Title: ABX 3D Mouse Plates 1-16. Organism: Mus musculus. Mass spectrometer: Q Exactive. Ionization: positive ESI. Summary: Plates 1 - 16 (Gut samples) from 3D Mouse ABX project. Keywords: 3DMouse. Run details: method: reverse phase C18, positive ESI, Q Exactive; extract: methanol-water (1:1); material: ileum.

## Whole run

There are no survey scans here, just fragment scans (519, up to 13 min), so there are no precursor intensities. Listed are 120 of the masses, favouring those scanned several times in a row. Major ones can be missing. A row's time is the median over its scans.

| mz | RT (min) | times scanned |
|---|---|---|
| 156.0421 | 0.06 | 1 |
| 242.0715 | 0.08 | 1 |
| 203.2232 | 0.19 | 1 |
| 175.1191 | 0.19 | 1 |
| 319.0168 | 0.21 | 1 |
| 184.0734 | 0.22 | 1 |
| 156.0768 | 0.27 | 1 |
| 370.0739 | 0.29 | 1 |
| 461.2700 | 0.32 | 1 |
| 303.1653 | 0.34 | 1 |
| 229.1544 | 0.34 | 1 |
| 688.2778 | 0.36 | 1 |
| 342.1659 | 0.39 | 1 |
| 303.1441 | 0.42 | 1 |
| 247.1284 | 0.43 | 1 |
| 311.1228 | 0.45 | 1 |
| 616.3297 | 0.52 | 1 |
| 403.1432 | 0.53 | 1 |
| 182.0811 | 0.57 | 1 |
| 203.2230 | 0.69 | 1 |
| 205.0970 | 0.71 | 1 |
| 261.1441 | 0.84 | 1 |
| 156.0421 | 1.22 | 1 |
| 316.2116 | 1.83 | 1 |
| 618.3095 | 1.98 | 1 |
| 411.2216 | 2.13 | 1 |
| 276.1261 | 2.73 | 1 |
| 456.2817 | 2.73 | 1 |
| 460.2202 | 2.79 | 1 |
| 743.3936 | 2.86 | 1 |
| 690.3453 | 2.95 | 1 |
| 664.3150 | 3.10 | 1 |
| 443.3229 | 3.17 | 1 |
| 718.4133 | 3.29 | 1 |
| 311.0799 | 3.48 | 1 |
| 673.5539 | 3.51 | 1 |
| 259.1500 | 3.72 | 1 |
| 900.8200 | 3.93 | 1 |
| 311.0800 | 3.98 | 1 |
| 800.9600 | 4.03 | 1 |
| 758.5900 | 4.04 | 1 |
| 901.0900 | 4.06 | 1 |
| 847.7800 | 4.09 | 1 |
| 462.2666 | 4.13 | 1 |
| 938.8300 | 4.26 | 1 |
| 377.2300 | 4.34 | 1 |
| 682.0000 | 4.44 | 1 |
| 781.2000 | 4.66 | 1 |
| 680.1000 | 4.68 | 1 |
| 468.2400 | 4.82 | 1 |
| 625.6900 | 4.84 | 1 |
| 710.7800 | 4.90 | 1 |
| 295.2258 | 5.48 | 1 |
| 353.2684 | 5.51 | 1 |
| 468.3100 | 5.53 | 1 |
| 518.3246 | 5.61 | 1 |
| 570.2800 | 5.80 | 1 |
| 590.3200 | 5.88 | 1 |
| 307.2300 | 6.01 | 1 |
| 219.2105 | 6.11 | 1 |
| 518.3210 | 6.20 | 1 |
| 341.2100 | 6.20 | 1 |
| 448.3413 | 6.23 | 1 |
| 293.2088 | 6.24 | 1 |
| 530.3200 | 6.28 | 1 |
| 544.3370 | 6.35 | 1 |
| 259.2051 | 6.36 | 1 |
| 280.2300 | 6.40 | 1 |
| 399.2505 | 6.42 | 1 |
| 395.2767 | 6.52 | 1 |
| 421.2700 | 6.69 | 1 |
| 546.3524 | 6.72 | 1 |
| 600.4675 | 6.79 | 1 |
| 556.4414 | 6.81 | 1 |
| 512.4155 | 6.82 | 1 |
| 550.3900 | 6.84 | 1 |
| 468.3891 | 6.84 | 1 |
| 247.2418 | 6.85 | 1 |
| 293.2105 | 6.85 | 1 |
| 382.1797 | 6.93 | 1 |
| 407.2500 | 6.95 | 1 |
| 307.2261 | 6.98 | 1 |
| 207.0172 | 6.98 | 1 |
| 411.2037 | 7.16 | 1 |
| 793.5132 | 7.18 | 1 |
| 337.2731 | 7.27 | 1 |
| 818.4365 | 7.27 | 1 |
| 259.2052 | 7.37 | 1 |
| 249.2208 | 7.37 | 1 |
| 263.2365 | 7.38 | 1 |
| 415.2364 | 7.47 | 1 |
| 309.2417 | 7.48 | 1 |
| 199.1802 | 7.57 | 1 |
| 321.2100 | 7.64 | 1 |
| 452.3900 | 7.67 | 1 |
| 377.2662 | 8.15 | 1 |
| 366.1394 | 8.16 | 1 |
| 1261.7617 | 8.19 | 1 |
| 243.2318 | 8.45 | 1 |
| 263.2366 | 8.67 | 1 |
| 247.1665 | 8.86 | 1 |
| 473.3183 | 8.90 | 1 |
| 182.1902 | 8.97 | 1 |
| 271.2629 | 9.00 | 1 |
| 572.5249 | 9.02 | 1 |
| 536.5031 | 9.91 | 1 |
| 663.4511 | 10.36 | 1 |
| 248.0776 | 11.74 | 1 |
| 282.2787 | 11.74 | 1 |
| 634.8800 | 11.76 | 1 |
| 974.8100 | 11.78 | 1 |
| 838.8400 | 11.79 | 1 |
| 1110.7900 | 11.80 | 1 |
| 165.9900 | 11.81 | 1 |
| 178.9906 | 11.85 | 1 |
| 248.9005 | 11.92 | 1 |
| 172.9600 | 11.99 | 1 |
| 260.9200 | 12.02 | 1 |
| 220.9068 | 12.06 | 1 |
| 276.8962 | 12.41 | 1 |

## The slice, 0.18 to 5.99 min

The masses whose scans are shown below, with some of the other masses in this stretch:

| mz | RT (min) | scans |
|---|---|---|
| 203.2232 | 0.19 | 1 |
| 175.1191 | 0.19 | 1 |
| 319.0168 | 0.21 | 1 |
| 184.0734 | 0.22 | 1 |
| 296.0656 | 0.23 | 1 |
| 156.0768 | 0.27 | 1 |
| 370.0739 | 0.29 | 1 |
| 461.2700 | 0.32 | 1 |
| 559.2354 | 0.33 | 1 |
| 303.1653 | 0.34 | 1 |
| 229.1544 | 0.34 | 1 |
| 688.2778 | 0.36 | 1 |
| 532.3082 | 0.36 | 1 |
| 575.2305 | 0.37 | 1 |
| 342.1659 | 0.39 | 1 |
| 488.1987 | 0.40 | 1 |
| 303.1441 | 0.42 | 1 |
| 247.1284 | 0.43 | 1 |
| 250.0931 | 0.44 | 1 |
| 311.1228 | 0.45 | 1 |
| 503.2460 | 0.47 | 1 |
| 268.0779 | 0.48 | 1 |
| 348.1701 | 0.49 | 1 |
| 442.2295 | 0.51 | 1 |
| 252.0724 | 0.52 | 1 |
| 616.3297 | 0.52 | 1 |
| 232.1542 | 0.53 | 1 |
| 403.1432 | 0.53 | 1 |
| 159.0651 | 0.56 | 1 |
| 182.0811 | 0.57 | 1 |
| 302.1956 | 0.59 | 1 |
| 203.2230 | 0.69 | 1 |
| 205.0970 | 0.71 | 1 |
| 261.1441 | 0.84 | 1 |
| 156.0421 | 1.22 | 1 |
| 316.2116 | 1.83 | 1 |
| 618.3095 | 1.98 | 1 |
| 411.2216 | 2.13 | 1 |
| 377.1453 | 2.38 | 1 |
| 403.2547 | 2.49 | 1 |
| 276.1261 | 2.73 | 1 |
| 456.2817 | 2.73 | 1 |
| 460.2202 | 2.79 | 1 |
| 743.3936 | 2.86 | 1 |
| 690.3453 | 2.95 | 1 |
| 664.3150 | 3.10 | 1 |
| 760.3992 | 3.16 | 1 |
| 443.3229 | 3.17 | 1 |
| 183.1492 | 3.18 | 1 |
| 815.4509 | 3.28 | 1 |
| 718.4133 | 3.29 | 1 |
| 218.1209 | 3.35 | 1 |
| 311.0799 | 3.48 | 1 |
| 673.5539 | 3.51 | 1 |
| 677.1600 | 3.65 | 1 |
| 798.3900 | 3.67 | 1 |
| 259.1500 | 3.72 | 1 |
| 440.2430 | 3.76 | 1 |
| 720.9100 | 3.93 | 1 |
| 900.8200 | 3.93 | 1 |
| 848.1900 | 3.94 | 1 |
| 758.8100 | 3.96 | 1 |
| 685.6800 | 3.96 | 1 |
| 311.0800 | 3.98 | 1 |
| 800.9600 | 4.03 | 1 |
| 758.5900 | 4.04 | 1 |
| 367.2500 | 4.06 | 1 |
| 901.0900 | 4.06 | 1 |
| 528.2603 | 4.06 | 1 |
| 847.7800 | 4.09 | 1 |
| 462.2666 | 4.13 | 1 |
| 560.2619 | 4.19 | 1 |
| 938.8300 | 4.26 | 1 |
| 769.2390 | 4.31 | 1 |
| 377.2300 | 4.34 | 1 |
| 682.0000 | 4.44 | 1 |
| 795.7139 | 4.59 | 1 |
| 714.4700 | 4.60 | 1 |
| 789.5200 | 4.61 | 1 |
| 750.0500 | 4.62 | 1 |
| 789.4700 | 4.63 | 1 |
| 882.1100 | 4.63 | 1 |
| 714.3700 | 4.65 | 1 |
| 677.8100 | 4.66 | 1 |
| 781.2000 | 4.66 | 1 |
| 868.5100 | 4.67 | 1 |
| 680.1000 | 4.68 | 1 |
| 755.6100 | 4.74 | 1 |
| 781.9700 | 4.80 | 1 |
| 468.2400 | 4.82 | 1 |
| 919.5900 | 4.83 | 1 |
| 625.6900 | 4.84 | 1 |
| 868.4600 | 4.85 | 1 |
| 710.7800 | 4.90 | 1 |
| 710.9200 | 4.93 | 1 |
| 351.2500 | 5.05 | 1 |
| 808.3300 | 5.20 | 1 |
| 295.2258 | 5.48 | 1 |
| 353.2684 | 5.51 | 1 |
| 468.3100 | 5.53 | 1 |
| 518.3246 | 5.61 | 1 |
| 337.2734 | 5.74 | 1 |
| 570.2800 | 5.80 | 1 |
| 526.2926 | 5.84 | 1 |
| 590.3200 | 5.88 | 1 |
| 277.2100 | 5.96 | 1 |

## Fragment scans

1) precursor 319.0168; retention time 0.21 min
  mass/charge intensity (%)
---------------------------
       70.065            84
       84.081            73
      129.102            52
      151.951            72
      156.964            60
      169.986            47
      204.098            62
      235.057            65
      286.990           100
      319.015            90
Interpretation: Neutral losses: CH4O to 286.990, C6H10O5 to 156.964. Fragments with one fitting formula: 84.081 C5H10N+, 70.065 C4H8N+.

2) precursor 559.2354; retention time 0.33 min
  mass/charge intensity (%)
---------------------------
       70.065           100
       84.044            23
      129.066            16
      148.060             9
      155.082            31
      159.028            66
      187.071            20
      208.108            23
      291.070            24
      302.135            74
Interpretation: Fragments with one fitting formula: 155.082 C7H11N2O2+, 129.066 C5H9N2O2+, 84.044 C4H6NO+, 70.065 C4H8N+.

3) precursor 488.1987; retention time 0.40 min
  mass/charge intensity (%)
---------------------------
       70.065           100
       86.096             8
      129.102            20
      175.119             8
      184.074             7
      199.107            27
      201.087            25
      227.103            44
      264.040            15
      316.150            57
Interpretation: C19H30N5O10+; most likely C19H29N5O10 as [M+H]+. No structure assigned. Confidence 0.89. Likely class: Polypeptides.
Ranked candidates for C19H29N5O10 [M+H]+:
CC(NC(=O)C(CCC(=O)O)NC(=O)C1CCCN1C(=O)C(CC(=O)O)NC(=O)CN)C(=O)O (in silico): 0.17
something else: 0.83

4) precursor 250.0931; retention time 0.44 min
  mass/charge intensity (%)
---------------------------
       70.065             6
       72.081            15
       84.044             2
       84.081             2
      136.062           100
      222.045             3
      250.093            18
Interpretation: Composition C10H12N5O3+; not identified further. Confidence 1.00.

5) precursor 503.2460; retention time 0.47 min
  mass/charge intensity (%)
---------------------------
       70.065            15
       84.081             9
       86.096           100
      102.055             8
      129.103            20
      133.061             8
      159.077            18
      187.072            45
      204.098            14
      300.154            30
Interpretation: Best ion formula, uncertain: C20H35N6O9+. Another ion of the same compound would help confirm this. Confidence 0.72.

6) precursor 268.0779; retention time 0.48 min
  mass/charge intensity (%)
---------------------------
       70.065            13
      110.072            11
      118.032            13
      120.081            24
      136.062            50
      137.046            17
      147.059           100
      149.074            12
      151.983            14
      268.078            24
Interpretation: C8H18N3O3S2+; most likely C8H17N3O3S2 as [M+H]+. No structure assigned. This scan alone may not settle the call. Confidence 0.89.
Ranked candidates for C8H17N3O3S2 [M+H]+:
NCCC(=O)NCCSSCC(N)C(=O)O (in silico): 0.17
something else: 0.83

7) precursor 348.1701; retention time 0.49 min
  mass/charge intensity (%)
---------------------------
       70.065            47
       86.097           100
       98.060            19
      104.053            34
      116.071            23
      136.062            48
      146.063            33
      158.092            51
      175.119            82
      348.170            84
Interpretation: Best ion formula, uncertain: C13H26N5O4S+. Confidence 0.68.

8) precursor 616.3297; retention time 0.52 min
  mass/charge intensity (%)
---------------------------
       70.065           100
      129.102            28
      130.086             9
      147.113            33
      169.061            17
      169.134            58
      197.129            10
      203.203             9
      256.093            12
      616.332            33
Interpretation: Fragments: 169.134 C9H17N2O+, 70.065 C4H8N+. C26H46N7O10+; most likely C26H45N7O10 as [M+H]+. No structure assigned. Confidence 0.87. Likely class: Polypeptides.
Ranked candidates for C26H45N7O10 [M+H]+:
CC(=O)NC(CO)C(=O)NCC(=O)NC(CO)C(=O)N1CCCC1C(=O)NC(C(=O)NC(CCCCN)C(=O)O)C(C)C (in silico): 0.20
something else: 0.80

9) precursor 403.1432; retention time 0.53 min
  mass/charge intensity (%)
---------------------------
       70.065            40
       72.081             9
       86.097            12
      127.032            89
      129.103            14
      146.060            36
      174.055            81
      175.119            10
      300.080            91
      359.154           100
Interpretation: Tentative formulas, best first: C19H23N4O4S+, score 0.84. If right, neutral C19H22N4O4S, [M+H]+. Neutral losses: CO2 to 359.154. Fragments with one fitting formula: 129.103 C6H13N2O+, 86.097 C5H12N+, 72.081 C4H10N+, 70.065 C4H8N+.

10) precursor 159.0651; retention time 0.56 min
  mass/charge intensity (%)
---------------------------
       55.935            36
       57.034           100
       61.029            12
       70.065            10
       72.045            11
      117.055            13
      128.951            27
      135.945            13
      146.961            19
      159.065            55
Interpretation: Neutral losses: C2H2O to 117.055. Fragments with one fitting formula: 117.055 C5H9O3+, 61.029 C2H5O2+, 57.034 C3H5O+.

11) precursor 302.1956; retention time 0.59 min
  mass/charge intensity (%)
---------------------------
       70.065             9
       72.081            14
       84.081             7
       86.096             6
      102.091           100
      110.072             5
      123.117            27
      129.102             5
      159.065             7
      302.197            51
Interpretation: Assigned ions: 159.065 C7H11O4+, 123.117 C9H15+, 102.091 C5H12NO+, 84.081 C5H10N+, 72.081 C4H10N+, 70.065 C4H8N+. Tentatively CC1(C)CC(OC(=O)CCC(=O)O)CC(C)(C)N1CCO (C15H27NO5, [M+H]+). Confidence 0.62.
Ranked candidates for C15H27NO5 [M+H]+:
CC1(C)CC(OC(=O)CCC(=O)O)CC(C)(C)N1CCO: 0.62
CC1(C)CC(O)CC(C)(C)N1CCOC(=O)CCC(=O)O: 0.05
CCON1C(C)(C)CC(OC(=O)CCC(=O)O)CC1(C)C: 0.04
CC(O)N1C(C)(C)CC(OC(=O)CCC(=O)O)CC1(C)C: 0.03
something else: 0.26

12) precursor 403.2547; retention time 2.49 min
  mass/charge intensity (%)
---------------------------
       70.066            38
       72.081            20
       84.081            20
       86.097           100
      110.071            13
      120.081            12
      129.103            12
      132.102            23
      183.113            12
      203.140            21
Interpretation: C18H35N4O6+; most likely C18H34N4O6 as [M+H]+. No structure assigned. Confidence 0.87. Likely class: Polypeptides.

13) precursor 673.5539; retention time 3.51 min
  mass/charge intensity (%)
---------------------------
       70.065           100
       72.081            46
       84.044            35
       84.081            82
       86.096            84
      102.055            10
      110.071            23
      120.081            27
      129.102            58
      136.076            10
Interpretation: Tentative formulas, best first: C38H77N2O5S+, score 0.10. Fragments with one fitting formula: 129.102 C6H13N2O+, 86.096 C5H12N+, 84.081 C5H10N+, 72.081 C4H10N+, 70.065 C4H8N+.

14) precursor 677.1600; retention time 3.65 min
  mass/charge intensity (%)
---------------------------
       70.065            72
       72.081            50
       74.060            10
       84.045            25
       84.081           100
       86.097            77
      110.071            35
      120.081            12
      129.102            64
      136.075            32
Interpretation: Fragments with one fitting formula: 129.102 C6H13N2O+, 86.097 C5H12N+, 84.081 C5H10N+, 72.081 C4H10N+, 70.065 C4H8N+.

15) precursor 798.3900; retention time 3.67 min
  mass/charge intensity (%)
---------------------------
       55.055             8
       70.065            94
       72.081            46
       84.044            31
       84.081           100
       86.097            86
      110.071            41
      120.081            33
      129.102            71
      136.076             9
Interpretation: Fragments with one fitting formula: 129.102 C6H13N2O+, 86.097 C5H12N+, 84.081 C5H10N+, 72.081 C4H10N+, 70.065 C4H8N+.

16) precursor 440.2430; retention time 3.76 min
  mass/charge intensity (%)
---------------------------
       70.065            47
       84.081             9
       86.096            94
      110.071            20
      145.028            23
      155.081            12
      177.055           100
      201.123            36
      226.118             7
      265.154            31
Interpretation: Fragments with one fitting formula: 155.081 C7H11N2O2+, 110.071 C5H8N3+, 86.096 C5H12N+, 84.081 C5H10N+, 70.065 C4H8N+.

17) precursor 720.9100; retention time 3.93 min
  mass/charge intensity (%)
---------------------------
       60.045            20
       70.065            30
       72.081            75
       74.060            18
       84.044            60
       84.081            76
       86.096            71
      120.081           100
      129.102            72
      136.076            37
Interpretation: Fragments with one fitting formula: 129.102 C6H13N2O+, 120.081 C8H10N+, 86.096 C5H12N+, 84.081 C5H10N+, 72.081 C4H10N+.

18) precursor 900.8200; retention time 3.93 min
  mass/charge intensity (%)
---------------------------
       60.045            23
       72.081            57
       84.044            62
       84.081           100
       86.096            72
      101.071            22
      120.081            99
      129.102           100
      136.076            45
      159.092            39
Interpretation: Fragments with one fitting formula: 129.102 C6H13N2O+, 120.081 C8H10N+, 86.096 C5H12N+, 84.081 C5H10N+, 84.044 C4H6NO+.

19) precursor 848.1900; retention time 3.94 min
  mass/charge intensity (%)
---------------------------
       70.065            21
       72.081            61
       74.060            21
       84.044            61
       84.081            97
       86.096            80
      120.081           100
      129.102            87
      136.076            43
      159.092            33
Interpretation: Fragments with one fitting formula: 129.102 C6H13N2O+, 120.081 C8H10N+, 86.096 C5H12N+, 84.081 C5H10N+, 72.081 C4H10N+.

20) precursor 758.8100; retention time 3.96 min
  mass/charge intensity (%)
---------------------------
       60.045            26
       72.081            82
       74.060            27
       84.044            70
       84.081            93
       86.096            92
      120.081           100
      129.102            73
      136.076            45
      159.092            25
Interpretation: Tentative formulas, best first: C52H104NO+, score 0.70. Fragments with one fitting formula: 120.081 C8H10N+, 86.096 C5H12N+, 84.081 C5H10N+, 72.081 C4H10N+.

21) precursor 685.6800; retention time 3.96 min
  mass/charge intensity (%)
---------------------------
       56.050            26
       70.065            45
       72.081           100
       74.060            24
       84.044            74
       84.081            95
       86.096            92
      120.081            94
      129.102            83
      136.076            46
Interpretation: Tentative formulas, best first: C42H89N2O4+, score 0.49. Fragments with one fitting formula: 129.102 C6H13N2O+, 120.081 C8H10N+, 86.096 C5H12N+, 84.081 C5H10N+, 72.081 C4H10N+.

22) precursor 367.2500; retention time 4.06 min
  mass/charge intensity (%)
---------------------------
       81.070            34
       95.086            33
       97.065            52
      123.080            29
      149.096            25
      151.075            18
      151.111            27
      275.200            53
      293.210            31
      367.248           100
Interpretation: Best ion formula, uncertain: C21H35O5+. Confidence 0.80.

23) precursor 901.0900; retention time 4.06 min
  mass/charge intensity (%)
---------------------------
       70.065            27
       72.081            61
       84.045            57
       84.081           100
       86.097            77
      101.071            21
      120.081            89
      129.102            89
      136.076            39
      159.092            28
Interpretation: Fragments with one fitting formula: 129.102 C6H13N2O+, 120.081 C8H10N+, 86.097 C5H12N+, 84.081 C5H10N+, 72.081 C4H10N+.

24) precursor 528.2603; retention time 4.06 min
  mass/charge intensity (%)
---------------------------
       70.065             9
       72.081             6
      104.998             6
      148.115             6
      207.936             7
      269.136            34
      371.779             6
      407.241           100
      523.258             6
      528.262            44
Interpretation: Fragments with one fitting formula: 72.081 C4H10N+, 70.065 C4H8N+.

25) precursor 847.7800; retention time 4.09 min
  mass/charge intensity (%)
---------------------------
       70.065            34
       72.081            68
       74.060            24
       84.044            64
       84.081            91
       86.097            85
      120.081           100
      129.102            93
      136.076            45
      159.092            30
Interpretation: Fragments with one fitting formula: 129.102 C6H13N2O+, 120.081 C8H10N+, 86.097 C5H12N+, 84.081 C5H10N+, 72.081 C4H10N+.

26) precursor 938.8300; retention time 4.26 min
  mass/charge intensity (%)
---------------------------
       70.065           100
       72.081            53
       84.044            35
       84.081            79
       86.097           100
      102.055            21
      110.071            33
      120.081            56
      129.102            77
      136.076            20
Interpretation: Fragments with one fitting formula: 129.102 C6H13N2O+, 120.081 C8H10N+, 86.097 C5H12N+, 84.081 C5H10N+, 70.065 C4H8N+.

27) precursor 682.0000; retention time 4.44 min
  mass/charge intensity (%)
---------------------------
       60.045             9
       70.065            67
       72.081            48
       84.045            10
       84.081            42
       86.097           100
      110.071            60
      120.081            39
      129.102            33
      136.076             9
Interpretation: Fragments with one fitting formula: 110.071 C5H8N3+, 86.097 C5H12N+, 84.081 C5H10N+, 72.081 C4H10N+, 70.065 C4H8N+.

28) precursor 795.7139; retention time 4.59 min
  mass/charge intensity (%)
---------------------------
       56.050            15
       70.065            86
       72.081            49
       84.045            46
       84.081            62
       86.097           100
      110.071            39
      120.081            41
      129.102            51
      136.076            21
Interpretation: Fragments with one fitting formula: 129.102 C6H13N2O+, 86.097 C5H12N+, 84.081 C5H10N+, 72.081 C4H10N+, 70.065 C4H8N+.

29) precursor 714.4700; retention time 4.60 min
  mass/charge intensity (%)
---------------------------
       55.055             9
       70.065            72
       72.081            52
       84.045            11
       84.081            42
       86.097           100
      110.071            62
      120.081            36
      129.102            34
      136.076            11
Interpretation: Fragments with one fitting formula: 110.071 C5H8N3+, 86.097 C5H12N+, 84.081 C5H10N+, 72.081 C4H10N+, 70.065 C4H8N+.

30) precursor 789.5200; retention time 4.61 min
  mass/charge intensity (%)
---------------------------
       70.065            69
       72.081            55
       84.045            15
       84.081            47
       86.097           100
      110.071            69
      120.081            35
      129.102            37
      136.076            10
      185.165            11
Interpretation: Fragments with one fitting formula: 110.071 C5H8N3+, 86.097 C5H12N+, 84.081 C5H10N+, 72.081 C4H10N+, 70.065 C4H8N+.

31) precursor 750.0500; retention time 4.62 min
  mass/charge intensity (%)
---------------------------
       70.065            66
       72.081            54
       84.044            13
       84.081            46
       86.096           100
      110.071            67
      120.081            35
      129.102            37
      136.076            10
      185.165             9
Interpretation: Fragments with one fitting formula: 110.071 C5H8N3+, 86.096 C5H12N+, 84.081 C5H10N+, 72.081 C4H10N+, 70.065 C4H8N+.

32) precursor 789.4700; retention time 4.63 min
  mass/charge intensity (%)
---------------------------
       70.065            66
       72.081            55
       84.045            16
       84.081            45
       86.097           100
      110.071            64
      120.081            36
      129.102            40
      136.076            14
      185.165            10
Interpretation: Fragments with one fitting formula: 110.071 C5H8N3+, 86.097 C5H12N+, 84.081 C5H10N+, 72.081 C4H10N+, 70.065 C4H8N+.

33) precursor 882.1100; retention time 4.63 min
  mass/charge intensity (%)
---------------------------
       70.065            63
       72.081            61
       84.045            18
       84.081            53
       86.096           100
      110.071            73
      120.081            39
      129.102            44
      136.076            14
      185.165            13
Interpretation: Fragments with one fitting formula: 110.071 C5H8N3+, 86.096 C5H12N+, 84.081 C5H10N+, 72.081 C4H10N+, 70.065 C4H8N+.

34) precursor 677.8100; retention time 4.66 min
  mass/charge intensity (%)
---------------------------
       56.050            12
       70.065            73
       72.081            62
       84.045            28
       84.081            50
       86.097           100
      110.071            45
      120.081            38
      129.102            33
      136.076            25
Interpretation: Fragments with one fitting formula: 110.071 C5H8N3+, 86.097 C5H12N+, 84.081 C5H10N+, 72.081 C4H10N+, 70.065 C4H8N+.

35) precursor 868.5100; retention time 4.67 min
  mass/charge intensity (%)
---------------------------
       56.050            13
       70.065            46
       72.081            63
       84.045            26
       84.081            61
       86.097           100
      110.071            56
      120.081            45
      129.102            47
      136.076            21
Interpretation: Fragments with one fitting formula: 129.102 C6H13N2O+, 110.071 C5H8N3+, 86.097 C5H12N+, 84.081 C5H10N+, 72.081 C4H10N+.

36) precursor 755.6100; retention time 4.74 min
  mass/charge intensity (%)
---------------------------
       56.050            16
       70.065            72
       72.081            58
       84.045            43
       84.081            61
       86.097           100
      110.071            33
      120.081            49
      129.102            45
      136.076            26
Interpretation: Fragments with one fitting formula: 120.081 C8H10N+, 86.097 C5H12N+, 84.081 C5H10N+, 72.081 C4H10N+, 70.065 C4H8N+.

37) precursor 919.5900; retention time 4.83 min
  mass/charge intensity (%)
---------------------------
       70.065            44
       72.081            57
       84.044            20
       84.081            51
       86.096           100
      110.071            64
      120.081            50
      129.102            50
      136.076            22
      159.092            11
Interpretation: Fragments with one fitting formula: 129.102 C6H13N2O+, 110.071 C5H8N3+, 86.096 C5H12N+, 84.081 C5H10N+, 72.081 C4H10N+.

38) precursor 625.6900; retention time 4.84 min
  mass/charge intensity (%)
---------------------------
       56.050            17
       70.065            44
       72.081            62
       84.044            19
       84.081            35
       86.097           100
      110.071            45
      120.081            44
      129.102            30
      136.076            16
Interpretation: Fragments with one fitting formula: 120.081 C8H10N+, 110.071 C5H8N3+, 86.097 C5H12N+, 72.081 C4H10N+, 70.065 C4H8N+.

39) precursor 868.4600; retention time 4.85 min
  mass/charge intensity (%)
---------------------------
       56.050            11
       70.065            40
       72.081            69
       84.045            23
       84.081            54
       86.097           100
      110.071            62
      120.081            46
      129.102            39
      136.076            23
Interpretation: Fragments with one fitting formula: 120.081 C8H10N+, 110.071 C5H8N3+, 86.097 C5H12N+, 84.081 C5H10N+, 72.081 C4H10N+.

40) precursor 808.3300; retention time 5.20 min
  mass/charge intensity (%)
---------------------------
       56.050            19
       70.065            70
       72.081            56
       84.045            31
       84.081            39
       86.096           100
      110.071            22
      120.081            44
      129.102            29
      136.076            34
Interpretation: Fragments with one fitting formula: 120.081 C8H10N+, 86.096 C5H12N+, 84.081 C5H10N+, 72.081 C4H10N+, 70.065 C4H8N+.

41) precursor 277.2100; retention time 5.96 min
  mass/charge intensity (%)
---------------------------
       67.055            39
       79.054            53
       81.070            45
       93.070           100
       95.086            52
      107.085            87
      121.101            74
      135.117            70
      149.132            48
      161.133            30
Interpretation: Fragments with one fitting formula: 67.055 C5H7+.

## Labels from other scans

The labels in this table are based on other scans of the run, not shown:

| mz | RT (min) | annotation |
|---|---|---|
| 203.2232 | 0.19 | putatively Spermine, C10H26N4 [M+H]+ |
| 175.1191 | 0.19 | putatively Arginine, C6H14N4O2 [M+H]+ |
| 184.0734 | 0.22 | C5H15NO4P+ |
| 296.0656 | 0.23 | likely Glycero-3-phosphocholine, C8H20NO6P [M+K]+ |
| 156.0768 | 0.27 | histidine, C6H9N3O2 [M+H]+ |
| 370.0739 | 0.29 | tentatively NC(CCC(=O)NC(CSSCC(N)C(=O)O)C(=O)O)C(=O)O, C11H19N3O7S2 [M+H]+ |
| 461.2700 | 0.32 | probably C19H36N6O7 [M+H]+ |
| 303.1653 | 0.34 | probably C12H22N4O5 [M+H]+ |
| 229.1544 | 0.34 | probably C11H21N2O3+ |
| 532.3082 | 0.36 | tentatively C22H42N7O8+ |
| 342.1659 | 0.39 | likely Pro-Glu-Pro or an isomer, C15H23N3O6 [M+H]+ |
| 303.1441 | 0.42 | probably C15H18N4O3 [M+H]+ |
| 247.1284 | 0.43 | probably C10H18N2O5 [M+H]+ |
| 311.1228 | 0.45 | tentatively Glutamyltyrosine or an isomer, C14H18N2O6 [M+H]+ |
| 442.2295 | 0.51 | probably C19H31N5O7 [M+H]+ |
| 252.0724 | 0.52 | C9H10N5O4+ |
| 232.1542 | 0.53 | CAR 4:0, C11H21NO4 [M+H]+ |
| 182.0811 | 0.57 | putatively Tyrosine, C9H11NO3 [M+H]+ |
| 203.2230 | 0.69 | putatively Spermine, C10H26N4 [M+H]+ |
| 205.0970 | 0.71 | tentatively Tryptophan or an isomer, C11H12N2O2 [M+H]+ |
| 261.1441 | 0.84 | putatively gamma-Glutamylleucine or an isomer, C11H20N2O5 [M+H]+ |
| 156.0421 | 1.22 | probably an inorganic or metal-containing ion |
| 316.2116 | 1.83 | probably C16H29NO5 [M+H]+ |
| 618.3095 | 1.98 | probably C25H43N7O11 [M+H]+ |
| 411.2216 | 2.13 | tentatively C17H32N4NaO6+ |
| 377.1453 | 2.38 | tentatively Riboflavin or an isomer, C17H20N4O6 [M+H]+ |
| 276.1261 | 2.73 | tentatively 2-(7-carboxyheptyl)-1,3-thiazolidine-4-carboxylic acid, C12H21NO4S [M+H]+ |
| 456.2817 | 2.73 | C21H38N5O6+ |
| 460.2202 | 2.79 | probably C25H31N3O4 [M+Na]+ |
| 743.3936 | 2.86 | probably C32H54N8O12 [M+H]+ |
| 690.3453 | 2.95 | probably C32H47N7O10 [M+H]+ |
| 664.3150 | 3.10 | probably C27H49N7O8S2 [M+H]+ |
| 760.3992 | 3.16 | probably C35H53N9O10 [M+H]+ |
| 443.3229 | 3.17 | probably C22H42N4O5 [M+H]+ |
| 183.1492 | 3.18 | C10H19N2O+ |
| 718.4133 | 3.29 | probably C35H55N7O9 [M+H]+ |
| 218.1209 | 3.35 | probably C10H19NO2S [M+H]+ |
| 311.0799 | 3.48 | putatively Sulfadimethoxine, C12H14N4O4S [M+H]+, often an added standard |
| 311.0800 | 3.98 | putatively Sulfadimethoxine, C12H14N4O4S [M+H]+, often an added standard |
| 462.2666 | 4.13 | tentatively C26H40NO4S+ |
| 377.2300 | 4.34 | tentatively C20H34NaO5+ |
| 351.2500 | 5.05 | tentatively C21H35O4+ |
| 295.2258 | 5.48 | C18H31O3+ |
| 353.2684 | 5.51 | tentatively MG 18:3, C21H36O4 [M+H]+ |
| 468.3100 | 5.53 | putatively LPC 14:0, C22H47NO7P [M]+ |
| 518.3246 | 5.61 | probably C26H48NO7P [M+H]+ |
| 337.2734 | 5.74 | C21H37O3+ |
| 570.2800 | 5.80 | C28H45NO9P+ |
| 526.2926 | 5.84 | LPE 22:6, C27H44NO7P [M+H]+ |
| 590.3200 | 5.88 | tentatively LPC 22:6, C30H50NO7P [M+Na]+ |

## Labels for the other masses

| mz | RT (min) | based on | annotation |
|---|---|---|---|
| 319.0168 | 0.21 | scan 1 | not assigned |
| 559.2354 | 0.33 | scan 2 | not assigned |
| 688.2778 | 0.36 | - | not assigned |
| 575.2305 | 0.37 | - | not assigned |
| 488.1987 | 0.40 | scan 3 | probably C19H29N5O10 [M+H]+ |
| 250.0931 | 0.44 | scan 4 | C10H12N5O3+ |
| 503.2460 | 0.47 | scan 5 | tentatively C20H35N6O9+ |
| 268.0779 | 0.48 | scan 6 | probably C8H17N3O3S2 [M+H]+ |
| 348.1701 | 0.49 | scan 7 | tentatively C13H26N5O4S+ |
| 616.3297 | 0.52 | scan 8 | probably C26H45N7O10 [M+H]+ |
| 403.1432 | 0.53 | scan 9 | not assigned |
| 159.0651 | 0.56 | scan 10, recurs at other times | not assigned (perhaps background, or a peak's tail) |
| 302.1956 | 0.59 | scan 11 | tentatively CC1(C)CC(OC(=O)CCC(=O)O)CC(C)(C)N1CCO, C15H27NO5 [M+H]+, usually a lab contaminant |
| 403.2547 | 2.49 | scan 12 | probably C18H34N4O6 [M+H]+ |
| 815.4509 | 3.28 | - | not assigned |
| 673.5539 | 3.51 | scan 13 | not assigned |
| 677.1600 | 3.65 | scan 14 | not assigned |
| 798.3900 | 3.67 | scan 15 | not assigned |
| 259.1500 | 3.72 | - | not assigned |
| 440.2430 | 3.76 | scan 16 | not assigned |
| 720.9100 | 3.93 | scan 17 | not assigned |
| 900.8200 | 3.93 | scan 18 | not assigned |
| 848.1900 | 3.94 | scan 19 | not assigned |
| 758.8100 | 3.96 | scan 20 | not assigned |
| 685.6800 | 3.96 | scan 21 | not assigned |
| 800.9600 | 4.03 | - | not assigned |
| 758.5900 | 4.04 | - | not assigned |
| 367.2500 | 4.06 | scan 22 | tentatively C21H35O5+ |
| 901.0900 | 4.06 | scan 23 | not assigned |
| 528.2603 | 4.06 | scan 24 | not assigned |
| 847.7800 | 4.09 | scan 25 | not assigned |
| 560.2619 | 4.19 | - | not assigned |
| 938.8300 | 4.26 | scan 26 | not assigned |
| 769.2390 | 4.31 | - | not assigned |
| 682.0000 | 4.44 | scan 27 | not assigned |
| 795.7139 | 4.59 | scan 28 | not assigned |
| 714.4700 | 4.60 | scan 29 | not assigned |
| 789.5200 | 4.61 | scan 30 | not assigned |
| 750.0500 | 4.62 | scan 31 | not assigned |
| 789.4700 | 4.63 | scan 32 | not assigned |
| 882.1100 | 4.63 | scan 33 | not assigned |
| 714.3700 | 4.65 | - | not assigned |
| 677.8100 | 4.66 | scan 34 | not assigned |
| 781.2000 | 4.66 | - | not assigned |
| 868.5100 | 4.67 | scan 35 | not assigned |
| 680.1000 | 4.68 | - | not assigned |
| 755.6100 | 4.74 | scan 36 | not assigned |
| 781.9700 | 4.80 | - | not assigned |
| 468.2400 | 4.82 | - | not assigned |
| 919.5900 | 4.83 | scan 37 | not assigned |
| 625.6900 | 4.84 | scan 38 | not assigned |
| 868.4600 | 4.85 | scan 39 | not assigned |
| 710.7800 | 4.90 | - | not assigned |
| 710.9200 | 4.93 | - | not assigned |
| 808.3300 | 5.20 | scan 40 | not assigned |
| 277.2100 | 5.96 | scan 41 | not assigned |